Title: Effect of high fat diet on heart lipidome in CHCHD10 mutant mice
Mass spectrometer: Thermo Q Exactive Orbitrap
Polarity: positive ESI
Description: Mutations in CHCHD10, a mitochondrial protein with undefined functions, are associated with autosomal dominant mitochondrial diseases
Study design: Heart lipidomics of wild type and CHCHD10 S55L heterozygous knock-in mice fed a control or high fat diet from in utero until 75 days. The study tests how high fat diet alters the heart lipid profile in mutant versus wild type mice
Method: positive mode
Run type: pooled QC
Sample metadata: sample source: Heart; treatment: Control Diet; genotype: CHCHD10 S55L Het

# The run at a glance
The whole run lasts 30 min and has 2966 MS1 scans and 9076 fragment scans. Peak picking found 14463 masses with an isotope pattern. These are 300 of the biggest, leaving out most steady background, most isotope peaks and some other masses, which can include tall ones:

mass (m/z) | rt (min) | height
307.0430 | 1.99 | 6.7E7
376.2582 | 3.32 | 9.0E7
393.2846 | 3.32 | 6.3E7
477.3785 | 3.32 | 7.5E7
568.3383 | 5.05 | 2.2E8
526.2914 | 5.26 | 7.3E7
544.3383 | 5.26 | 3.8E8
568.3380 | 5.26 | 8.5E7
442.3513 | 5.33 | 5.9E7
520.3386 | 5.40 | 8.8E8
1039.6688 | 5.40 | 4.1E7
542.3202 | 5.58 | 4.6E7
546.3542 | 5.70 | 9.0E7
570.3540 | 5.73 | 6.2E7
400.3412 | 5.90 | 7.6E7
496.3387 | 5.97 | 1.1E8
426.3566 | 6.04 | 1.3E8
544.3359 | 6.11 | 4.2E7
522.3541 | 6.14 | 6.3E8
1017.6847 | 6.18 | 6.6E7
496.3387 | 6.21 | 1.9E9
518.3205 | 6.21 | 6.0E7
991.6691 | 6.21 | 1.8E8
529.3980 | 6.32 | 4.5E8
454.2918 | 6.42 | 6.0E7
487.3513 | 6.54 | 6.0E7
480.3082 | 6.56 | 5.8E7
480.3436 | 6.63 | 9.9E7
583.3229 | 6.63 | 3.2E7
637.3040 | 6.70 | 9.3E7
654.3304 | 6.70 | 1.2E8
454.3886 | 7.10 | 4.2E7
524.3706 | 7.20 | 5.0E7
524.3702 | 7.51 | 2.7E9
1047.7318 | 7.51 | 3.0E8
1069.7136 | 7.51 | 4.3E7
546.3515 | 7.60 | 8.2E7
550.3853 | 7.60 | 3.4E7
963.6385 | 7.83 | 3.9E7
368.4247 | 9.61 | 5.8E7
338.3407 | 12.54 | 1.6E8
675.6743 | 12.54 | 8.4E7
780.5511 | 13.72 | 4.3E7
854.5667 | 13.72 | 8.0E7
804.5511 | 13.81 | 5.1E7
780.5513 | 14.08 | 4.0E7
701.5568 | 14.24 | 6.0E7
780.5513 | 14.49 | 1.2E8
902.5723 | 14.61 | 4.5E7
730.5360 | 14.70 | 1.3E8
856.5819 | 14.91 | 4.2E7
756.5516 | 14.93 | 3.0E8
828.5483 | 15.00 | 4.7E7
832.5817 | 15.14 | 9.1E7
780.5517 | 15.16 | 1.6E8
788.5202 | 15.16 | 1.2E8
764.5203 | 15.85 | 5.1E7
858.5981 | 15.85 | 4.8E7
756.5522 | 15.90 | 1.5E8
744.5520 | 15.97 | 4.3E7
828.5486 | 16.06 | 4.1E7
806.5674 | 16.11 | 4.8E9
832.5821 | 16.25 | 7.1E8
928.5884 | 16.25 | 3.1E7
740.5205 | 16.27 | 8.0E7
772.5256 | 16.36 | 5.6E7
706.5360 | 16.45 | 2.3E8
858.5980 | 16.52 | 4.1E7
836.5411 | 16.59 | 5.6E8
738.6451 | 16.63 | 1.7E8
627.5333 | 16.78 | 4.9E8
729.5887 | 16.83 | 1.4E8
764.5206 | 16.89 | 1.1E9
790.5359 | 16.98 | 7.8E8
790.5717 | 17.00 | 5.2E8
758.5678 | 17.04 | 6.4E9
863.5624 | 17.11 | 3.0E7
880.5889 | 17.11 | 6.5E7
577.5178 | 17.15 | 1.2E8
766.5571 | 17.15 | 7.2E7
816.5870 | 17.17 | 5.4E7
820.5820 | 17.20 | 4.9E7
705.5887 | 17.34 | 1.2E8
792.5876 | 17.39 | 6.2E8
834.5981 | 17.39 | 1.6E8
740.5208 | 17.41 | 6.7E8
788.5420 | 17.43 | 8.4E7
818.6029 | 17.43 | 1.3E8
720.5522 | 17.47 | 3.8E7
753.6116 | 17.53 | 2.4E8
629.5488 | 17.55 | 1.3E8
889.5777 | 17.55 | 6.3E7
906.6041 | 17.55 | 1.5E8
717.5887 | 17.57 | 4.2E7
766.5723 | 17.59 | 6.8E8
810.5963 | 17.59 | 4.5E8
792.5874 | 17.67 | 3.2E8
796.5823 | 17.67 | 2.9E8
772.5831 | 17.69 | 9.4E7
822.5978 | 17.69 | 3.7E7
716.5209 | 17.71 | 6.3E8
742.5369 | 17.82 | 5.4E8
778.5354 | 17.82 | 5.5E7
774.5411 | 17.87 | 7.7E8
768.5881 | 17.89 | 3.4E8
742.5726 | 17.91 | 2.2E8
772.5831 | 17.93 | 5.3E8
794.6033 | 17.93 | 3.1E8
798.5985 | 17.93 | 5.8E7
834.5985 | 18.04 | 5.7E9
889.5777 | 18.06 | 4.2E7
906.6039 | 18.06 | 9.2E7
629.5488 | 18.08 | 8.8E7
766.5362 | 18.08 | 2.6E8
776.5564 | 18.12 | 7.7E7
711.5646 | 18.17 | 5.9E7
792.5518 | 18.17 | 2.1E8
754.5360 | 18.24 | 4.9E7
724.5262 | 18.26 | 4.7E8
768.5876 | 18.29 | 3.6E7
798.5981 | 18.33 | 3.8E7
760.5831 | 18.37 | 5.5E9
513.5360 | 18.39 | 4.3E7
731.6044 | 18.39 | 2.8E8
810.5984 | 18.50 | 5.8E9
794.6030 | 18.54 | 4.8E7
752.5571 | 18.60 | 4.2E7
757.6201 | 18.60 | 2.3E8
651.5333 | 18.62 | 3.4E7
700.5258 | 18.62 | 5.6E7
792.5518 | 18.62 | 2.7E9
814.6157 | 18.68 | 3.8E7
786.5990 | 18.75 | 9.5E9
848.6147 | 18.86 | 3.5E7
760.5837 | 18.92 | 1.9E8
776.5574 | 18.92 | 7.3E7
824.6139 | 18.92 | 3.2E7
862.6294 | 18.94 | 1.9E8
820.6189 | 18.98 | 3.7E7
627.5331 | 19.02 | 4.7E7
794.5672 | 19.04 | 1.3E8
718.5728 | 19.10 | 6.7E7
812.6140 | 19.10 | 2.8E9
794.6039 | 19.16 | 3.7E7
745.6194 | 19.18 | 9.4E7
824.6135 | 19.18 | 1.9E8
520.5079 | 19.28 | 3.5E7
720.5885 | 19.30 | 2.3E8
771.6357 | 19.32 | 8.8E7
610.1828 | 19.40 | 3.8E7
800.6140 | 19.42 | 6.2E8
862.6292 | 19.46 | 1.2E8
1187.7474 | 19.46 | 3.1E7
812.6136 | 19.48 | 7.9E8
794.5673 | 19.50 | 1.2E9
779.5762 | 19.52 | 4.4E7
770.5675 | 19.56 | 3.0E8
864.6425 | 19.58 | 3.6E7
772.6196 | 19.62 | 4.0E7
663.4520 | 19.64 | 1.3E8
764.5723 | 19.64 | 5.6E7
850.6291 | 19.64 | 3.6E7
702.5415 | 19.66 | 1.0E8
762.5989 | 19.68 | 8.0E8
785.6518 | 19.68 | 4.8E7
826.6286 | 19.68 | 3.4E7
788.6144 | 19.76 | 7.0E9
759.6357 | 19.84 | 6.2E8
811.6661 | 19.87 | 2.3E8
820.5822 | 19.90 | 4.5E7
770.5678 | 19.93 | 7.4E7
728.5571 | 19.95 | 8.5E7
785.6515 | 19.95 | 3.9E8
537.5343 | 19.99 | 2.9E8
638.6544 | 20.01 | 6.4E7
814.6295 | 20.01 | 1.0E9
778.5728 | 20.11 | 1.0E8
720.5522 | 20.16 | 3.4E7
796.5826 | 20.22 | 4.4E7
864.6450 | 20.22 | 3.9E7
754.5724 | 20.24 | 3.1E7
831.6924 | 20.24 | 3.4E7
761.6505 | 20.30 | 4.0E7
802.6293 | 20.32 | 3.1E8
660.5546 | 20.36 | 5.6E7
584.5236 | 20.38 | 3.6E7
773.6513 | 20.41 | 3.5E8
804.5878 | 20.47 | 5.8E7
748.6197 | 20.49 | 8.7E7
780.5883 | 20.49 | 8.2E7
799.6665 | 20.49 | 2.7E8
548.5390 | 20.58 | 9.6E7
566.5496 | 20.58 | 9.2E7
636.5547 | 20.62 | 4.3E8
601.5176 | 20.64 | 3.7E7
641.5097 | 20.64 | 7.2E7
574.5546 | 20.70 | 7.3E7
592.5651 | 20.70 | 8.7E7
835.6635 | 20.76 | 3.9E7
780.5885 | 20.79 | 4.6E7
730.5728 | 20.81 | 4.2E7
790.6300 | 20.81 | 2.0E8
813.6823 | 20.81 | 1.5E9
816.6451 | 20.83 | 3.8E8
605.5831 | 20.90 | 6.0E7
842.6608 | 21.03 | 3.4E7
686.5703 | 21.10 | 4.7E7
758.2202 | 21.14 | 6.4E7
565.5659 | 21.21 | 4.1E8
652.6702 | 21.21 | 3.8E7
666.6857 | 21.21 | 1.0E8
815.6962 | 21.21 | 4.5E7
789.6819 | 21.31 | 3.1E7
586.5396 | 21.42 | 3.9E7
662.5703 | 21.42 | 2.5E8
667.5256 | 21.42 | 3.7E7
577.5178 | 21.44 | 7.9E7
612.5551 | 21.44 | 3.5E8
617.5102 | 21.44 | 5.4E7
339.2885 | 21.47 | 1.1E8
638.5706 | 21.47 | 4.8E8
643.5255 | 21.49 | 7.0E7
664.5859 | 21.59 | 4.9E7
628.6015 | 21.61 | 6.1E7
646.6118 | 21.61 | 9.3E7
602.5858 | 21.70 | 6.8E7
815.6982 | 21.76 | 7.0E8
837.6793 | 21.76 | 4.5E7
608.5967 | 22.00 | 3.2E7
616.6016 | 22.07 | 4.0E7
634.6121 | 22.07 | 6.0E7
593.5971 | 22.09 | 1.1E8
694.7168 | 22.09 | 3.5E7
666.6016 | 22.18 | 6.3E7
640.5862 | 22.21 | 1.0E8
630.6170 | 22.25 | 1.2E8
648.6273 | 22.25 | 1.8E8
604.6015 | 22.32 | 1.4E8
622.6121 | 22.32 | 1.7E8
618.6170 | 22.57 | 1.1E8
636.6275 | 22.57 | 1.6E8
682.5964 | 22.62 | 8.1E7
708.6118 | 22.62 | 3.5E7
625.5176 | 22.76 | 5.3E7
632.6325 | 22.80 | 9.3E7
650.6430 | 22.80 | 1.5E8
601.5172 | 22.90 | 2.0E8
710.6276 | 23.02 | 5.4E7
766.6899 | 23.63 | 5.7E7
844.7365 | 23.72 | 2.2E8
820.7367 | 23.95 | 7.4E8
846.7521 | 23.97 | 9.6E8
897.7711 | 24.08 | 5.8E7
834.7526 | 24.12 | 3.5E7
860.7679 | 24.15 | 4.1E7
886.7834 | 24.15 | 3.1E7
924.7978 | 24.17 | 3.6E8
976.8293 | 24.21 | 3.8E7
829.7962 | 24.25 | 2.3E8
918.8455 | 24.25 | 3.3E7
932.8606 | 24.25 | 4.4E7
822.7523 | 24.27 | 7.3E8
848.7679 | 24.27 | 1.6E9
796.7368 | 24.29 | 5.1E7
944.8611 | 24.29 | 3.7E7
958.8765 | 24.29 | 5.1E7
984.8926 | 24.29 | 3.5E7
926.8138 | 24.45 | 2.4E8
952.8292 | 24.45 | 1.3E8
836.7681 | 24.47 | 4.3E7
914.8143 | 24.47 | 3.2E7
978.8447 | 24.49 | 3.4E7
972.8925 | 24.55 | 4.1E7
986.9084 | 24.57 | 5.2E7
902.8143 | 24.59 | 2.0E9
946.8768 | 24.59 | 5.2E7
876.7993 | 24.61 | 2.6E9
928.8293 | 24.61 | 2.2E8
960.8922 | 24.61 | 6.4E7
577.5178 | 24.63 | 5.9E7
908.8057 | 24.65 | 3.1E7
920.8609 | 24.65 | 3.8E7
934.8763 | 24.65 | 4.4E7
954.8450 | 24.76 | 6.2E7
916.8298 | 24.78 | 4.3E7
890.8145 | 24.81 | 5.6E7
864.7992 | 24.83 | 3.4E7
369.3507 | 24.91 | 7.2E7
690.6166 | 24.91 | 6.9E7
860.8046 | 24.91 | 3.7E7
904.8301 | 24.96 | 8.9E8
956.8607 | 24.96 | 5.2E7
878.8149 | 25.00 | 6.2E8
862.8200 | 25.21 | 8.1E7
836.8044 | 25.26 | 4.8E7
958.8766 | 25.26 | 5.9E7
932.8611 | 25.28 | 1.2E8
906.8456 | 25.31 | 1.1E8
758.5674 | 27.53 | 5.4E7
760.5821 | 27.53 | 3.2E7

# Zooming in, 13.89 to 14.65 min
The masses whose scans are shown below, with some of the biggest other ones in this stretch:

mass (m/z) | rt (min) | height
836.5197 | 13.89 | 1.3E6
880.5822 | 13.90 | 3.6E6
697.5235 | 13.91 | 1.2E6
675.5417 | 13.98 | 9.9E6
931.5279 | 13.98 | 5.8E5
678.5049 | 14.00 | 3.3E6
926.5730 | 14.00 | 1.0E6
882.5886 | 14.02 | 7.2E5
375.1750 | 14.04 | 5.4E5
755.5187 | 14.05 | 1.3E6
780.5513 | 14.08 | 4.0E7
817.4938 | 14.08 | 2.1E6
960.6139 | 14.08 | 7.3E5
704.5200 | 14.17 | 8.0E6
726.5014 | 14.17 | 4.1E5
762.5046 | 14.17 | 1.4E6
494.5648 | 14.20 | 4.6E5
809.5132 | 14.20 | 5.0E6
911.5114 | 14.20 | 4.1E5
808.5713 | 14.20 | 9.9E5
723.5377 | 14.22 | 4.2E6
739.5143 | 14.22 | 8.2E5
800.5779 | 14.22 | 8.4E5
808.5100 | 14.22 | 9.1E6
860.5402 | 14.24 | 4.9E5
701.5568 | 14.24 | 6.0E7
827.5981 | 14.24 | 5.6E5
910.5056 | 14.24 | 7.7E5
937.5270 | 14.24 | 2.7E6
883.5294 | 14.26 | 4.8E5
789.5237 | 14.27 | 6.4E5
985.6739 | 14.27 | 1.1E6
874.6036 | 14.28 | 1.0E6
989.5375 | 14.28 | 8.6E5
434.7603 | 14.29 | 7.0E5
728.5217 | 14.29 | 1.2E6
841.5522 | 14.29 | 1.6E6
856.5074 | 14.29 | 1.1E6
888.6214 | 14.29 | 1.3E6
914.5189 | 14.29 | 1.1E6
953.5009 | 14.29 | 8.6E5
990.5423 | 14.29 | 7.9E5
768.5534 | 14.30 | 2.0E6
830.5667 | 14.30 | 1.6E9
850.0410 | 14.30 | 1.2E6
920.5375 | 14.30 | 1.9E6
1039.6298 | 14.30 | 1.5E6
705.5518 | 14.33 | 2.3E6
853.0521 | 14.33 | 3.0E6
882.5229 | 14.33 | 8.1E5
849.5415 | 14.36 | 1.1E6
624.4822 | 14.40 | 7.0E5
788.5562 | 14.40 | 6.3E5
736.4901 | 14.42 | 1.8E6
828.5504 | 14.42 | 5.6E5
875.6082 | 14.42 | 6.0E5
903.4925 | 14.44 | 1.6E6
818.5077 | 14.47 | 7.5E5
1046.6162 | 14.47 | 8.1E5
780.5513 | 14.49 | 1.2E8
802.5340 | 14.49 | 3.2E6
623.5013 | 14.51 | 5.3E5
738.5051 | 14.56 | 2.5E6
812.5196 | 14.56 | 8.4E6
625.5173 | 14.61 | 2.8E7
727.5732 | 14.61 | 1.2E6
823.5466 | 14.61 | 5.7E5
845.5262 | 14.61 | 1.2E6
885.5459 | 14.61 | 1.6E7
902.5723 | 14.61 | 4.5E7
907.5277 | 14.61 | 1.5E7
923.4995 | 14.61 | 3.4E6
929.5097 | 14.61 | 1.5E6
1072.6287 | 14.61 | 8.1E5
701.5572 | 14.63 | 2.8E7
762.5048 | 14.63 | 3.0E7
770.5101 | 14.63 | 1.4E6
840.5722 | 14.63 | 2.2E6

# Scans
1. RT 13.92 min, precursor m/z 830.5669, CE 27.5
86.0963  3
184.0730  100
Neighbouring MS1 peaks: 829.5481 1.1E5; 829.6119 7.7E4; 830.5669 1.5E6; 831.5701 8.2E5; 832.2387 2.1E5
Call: Ion formula C48H81NO8P+; adduct and structure open. Estimated probability 0.95. Likely class: Glycerophospholipids.

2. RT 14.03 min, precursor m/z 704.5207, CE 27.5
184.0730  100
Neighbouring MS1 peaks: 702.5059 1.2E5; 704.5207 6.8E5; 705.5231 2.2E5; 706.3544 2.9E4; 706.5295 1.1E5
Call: Likely formula C38H74NO8P ([M+H]+, ion C38H75NO8P+). Estimated probability 1.00. Likely class: Glycerophospholipids.

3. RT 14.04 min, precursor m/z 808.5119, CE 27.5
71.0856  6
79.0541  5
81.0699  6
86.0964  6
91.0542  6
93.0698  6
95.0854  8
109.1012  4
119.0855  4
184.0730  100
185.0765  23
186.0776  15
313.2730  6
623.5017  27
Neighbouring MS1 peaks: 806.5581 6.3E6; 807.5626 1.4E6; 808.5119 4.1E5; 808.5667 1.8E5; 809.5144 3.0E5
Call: Likely formula C44H74NO10P ([M+H]+, ion C44H75NO10P+). Estimated probability 0.97. Likely class: Glycerophospholipids.

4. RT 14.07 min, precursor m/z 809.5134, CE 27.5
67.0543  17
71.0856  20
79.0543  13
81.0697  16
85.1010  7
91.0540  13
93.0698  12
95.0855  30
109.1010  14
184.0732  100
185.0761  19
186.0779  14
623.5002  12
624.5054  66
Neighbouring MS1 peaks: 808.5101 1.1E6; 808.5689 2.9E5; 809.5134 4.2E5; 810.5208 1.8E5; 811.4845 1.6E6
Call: Likely the lipid PS 38:6 (C44H74NO10P, [M+H]+). What was isolated is the M+1 isotope of that ion. Estimated probability 0.89.

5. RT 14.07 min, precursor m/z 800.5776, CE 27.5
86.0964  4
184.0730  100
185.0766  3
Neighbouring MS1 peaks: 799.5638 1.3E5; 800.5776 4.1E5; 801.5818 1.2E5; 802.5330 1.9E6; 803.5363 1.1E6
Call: Ion formula probably C44H83NO9P+. Estimated probability 0.88. Likely class: Glycerophospholipids.

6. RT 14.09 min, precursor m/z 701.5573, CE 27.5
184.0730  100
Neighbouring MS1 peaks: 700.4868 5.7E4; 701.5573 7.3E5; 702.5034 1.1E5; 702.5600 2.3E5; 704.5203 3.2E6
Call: [M+H]+ of SM 34:2;O2, C39H77N2O6P. Estimated probability 0.99.

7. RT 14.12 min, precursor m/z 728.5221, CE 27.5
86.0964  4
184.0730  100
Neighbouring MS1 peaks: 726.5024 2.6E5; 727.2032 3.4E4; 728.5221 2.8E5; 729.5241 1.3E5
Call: PC 32:3, C40H74NO8P, [M+H]+; phosphatidylcholine by its class-specific fragments. Only the total of carbons and double bonds is known.

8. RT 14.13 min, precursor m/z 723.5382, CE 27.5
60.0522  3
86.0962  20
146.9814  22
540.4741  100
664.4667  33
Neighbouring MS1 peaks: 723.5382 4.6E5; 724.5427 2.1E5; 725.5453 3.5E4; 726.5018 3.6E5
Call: Elutes with scan 6, and the two masses fit one molecule, C39H77N2O6P, as [M+H]+ there and [M+Na]+ here. [M+Na]+ of SM 34:2;O2, C39H77N2O6P. Estimated probability 0.98.

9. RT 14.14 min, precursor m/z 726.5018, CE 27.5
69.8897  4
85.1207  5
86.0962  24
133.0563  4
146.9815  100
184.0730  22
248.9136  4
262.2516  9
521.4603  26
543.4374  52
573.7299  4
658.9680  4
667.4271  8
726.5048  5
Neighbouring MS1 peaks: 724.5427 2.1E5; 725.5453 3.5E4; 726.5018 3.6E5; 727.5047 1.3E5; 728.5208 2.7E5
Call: Elutes with scan 2, and together they fit one molecule, C38H74NO8P, as [M+H]+ there and [M+Na]+ here. So this ion is probably C38H74NNaO8P+.

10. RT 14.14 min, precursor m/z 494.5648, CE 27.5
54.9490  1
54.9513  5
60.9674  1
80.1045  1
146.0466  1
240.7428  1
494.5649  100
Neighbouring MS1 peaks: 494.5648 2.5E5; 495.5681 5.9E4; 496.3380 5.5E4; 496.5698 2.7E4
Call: Likely inorganic or metal-containing ion. Estimated probability 0.65.

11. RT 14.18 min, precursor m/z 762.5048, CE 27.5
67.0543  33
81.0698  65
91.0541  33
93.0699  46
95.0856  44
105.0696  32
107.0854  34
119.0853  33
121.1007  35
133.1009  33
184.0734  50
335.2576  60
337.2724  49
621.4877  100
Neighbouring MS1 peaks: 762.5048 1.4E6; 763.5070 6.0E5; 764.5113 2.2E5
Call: Ion formula C43H73NO8P+; adduct and structure open. Estimated probability 0.99. Likely class: Glycerophospholipids.

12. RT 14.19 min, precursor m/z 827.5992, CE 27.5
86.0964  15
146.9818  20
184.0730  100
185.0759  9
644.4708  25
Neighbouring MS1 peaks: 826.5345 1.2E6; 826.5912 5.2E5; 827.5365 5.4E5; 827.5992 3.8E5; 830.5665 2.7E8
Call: Likely the lipid PC 38:4;O (C46H84NO9P, [M+H]+). What was isolated is the M+1 isotope of that ion. Estimated probability 0.70. The spectrum may be mixed.

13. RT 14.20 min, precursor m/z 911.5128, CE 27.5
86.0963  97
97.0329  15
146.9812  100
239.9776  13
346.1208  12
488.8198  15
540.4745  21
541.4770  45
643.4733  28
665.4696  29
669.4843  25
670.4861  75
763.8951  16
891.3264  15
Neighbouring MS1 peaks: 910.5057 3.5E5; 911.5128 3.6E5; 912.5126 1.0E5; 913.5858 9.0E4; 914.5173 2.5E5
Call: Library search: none. Formula: undetermined. By mass alone: 86.0963 C5H12N+. Often a marker: 86.0963 (leucine or isoleucine immonium); isomers are possible.

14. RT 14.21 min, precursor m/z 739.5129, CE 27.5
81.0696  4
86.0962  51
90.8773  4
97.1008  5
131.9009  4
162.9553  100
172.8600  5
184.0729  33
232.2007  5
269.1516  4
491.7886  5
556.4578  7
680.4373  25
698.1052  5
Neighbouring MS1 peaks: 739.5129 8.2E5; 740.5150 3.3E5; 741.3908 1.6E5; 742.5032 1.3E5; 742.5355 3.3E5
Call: Comes out with scan 6, and the two masses fit one molecule, C39H77N2O6P, as [M+H]+ there and [M+K]+ here. [M+K]+ of SM 34:2;O2, C39H77N2O6P. Another ion of the same compound would help confirm this. Estimated probability 0.91.

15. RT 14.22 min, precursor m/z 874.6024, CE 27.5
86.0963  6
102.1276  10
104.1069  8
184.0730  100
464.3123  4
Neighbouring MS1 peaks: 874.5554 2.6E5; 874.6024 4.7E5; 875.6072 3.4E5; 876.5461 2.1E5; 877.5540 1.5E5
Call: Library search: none. Formula: undetermined. By mass alone: 104.1069 C5H14NO+, 102.1276 C6H16N+, 86.0963 C5H12N+.

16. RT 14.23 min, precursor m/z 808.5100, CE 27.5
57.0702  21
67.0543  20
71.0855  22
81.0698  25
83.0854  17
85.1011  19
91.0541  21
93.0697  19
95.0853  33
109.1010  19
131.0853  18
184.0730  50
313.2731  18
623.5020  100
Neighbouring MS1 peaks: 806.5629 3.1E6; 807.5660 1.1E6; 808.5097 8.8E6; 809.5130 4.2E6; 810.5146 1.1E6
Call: [M+H]+ of PS 38:6, C44H74NO10P (rule-based lipid annotation). Sum composition; the individual chains are not resolved.

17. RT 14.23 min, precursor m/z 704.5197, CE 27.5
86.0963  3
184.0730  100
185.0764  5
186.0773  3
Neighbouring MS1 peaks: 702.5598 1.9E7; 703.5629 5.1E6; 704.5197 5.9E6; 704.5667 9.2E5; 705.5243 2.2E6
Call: [M+H]+ of PC 30:1, C38H74NO8P. Estimated probability 0.98.

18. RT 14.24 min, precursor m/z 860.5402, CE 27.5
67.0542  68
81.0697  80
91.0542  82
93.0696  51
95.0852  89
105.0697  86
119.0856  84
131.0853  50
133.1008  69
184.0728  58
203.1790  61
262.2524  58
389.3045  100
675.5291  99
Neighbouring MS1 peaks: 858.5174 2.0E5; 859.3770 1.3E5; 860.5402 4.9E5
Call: Likely formula C48H78NO10P ([M+H]+, ion C48H79NO10P+). Estimated probability 0.99. Likely class: Glycerophospholipids.

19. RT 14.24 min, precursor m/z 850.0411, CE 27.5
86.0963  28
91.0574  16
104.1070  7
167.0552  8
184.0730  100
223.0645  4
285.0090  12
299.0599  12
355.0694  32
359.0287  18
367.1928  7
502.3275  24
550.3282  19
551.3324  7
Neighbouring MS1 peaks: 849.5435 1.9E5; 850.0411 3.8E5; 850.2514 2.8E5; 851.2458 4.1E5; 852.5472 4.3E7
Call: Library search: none. Formula: undetermined. By mass alone: 104.1070 C5H14NO+, 86.0963 C5H12N+. The spectrum may be mixed.

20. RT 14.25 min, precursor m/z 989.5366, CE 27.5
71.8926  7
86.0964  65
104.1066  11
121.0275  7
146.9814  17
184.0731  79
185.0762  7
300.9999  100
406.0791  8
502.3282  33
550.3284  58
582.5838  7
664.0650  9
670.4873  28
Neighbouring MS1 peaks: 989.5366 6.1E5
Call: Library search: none. Formula: undetermined. By mass alone: 104.1066 C5H14NO+, 86.0964 C5H12N+.

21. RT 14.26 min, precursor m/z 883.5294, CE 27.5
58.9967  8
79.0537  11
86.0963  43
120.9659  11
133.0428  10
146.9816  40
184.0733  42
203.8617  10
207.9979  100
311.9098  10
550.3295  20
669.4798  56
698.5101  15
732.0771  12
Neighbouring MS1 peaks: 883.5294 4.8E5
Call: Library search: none. Formula: undetermined. By mass alone: 86.0963 C5H12N+, 79.0537 C6H7+.

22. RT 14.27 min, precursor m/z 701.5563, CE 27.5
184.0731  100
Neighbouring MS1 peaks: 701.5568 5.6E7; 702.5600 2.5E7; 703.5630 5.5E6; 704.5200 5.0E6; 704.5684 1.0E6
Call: [M+H]+ of SM 34:2;O2, C39H77N2O6P. Estimated probability 0.99.

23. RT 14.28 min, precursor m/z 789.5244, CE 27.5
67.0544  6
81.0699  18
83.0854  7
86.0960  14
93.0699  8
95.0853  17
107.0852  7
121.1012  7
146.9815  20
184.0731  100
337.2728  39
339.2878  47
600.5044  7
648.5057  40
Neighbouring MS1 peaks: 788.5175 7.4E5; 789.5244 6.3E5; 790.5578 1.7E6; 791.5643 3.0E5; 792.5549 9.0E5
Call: Ion formula probably C45H75NO8P+. What was isolated is the M+1 isotope of that ion. Estimated probability 0.84.

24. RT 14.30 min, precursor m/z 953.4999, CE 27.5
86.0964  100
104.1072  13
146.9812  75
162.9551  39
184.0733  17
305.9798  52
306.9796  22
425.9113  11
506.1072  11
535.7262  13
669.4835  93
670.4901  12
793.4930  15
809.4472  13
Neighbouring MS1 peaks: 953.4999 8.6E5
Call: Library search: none. Formula: undetermined. By mass alone: 104.1072 C5H14NO+, 86.0964 C5H12N+.

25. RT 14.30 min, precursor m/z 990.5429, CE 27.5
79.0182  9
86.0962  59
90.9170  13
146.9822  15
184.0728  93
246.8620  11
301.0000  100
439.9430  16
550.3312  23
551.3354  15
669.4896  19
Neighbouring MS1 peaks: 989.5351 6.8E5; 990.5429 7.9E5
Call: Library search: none. Formula: undetermined. By mass alone: 86.0962 C5H12N+, 79.0182 C5H3O+.

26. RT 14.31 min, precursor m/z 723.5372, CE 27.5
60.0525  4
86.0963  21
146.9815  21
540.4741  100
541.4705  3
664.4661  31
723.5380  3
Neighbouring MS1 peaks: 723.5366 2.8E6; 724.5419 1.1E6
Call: This mass peaks at the same time as that of scan 6, and the two masses fit one molecule, C39H77N2O6P, as [M+H]+ there and [M+Na]+ here. [M+Na]+ of SM 34:2;O2, C39H77N2O6P. Estimated probability 0.99.

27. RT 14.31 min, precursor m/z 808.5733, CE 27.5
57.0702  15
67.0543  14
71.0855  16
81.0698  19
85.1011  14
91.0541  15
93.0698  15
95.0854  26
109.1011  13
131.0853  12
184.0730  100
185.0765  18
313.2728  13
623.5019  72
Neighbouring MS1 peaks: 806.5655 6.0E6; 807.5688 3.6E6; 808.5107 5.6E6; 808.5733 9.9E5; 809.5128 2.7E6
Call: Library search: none. Formula: undetermined. By mass alone: 95.0854 C7H11+, 93.0698 C7H9+, 91.0541 C7H7+, 81.0698 C6H9+, 71.0855 C5H11+. Often a marker: 91.0541 (benzyl or tropylium); isomers are possible. The spectrum may be mixed.

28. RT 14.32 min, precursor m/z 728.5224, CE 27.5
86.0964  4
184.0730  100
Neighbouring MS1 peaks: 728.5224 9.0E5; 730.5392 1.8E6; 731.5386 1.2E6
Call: Ion formula probably C40H75NO8P+. Estimated probability 0.57.

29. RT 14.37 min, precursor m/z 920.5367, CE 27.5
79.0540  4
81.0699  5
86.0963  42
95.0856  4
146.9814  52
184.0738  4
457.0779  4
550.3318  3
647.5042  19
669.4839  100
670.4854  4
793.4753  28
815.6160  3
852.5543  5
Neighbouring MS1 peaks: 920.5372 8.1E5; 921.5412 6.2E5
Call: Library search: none. Formula: undetermined. By mass alone: 86.0963 C5H12N+, 81.0699 C6H9+.

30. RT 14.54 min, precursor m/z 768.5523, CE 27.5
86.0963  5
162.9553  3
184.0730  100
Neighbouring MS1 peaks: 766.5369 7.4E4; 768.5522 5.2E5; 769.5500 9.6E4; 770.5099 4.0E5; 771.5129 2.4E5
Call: Likely formula C43H78NO8P ([M+H]+, ion C43H79NO8P+). Estimated probability 0.83. Likely class: Glycerophospholipids.

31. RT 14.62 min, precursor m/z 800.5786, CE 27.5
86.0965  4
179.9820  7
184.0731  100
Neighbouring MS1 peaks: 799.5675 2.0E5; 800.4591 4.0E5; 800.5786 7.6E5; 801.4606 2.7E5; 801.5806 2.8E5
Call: Likely the lipid PC 36:3;O (C44H82NO9P, [M+H]+). Estimated probability 0.87.

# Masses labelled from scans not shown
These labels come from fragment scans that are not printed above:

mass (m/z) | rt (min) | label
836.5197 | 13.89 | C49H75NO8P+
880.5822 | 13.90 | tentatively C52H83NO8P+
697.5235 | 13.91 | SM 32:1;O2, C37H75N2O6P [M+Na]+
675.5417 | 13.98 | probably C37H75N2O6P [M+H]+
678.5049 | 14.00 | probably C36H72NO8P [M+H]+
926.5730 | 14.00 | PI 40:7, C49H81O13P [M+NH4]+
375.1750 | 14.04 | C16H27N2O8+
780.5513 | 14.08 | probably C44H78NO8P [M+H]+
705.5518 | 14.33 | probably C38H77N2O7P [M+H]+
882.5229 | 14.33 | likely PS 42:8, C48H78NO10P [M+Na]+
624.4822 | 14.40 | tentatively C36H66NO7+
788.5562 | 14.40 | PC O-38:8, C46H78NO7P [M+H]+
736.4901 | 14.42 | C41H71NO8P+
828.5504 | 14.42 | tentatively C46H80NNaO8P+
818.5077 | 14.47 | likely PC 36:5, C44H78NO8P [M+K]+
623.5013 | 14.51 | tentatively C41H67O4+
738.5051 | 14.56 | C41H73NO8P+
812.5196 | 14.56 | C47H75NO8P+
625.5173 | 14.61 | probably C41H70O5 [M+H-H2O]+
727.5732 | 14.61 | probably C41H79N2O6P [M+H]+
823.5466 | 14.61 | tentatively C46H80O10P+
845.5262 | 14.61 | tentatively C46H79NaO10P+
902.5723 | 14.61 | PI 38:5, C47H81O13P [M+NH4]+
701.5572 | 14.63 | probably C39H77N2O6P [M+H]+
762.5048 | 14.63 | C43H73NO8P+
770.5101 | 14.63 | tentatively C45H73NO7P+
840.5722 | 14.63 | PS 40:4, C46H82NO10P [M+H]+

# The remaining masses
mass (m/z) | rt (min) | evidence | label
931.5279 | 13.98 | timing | probably [M+Na]+ of the molecule that gives 926.5730 (PI 40:7)
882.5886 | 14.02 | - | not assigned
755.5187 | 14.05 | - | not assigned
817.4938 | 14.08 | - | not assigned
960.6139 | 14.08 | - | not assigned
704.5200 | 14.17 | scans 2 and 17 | PC 30:1, C38H74NO8P [M+H]+
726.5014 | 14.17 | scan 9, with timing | probably [M+Na]+ of the molecule that gives 704.5200 (PC 30:1)
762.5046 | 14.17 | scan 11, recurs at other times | C43H73NO8P+ (perhaps background, or a peak's tail)
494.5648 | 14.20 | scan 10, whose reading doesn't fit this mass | not assigned
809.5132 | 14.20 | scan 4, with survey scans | probably an isotope peak of 808.5100
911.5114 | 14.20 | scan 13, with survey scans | probably an isotope peak of 910.5056
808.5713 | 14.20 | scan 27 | not assigned
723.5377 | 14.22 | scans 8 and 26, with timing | probably [M+Na]+ of the molecule that gives 701.5568 (SM 34:2;O2)
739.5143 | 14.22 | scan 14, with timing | probably [M+K]+ of the molecule that gives 701.5568 (SM 34:2;O2)
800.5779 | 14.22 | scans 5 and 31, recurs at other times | likely PC 36:3;O, C44H82NO9P [M+H]+ (perhaps background, or a peak's tail)
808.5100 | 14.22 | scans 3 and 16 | PS 38:6, C44H74NO10P [M+H]+
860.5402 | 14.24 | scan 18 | probably C48H78NO10P [M+H]+
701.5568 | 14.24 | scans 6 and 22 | SM 34:2;O2, C39H77N2O6P [M+H]+
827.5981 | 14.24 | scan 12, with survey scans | probably an isotope peak of 826.5909
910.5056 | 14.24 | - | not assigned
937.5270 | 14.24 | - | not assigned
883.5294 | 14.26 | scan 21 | not assigned
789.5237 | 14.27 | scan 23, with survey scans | probably an isotope peak of 788.5175
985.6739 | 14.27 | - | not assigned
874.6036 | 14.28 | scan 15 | not assigned
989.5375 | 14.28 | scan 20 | not assigned
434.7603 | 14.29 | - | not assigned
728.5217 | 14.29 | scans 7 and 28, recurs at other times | PC 32:3, C40H74NO8P [M+H]+ (perhaps background, or a peak's tail)
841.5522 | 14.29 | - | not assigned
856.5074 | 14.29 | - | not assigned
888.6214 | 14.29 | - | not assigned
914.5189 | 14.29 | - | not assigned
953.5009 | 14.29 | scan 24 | not assigned
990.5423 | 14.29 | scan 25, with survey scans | probably an isotope peak of 989.5375
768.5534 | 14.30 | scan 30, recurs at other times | probably C43H78NO8P [M+H]+ (perhaps background, or a peak's tail)
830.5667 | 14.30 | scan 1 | C48H81NO8P+
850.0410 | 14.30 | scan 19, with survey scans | probably an isotope peak of 849.5415
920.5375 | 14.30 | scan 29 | not assigned
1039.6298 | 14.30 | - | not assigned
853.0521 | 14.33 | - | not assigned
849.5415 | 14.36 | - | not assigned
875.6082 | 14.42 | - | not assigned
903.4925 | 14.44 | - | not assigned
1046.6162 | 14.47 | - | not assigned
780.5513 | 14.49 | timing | probably [M+H]+ of the molecule that gives 818.5077 (likely PC 36:5)
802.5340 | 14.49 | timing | probably [M+Na]+ of the molecule that gives 818.5077 (likely PC 36:5)
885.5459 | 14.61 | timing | probably [M+H]+ of the molecule that gives 902.5723 (PI 38:5)
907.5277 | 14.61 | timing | probably [M+Na]+ of the molecule that gives 902.5723 (PI 38:5)
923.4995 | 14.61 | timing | probably [M+K]+ of the molecule that gives 902.5723 (PI 38:5)
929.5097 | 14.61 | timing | probably [M+2Na-H]+ of the molecule that gives 902.5723 (PI 38:5)
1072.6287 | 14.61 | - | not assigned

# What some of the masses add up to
- At 14.00 min, 2 masses probably come from one molecule, PI 40:7 (C49H81O13P): 926.5730 [M+NH4]+ and 931.5279 [M+Na]+.
- At 14.17 min, 2 masses probably come from one molecule, PC 30:1 (C38H74NO8P): 704.5200 [M+H]+ and 726.5014 [M+Na]+.
- At 14.24 min, 3 masses probably come from one molecule, SM 34:2;O2 (C39H77N2O6P): 701.5568 [M+H]+, 723.5377 [M+Na]+ and 739.5143 [M+K]+.
- At 14.47 min, 3 masses probably come from one molecule, likely PC 36:5 (C44H78NO8P): 818.5077 [M+K]+, 780.5513 [M+H]+ and 802.5340 [M+Na]+.
- At 14.61 min, 5 masses probably come from one molecule, PI 38:5 (C47H81O13P): 902.5723 [M+NH4]+, 885.5459 [M+H]+, 907.5277 [M+Na]+, 923.4995 [M+K]+ and 929.5097 [M+2Na-H]+.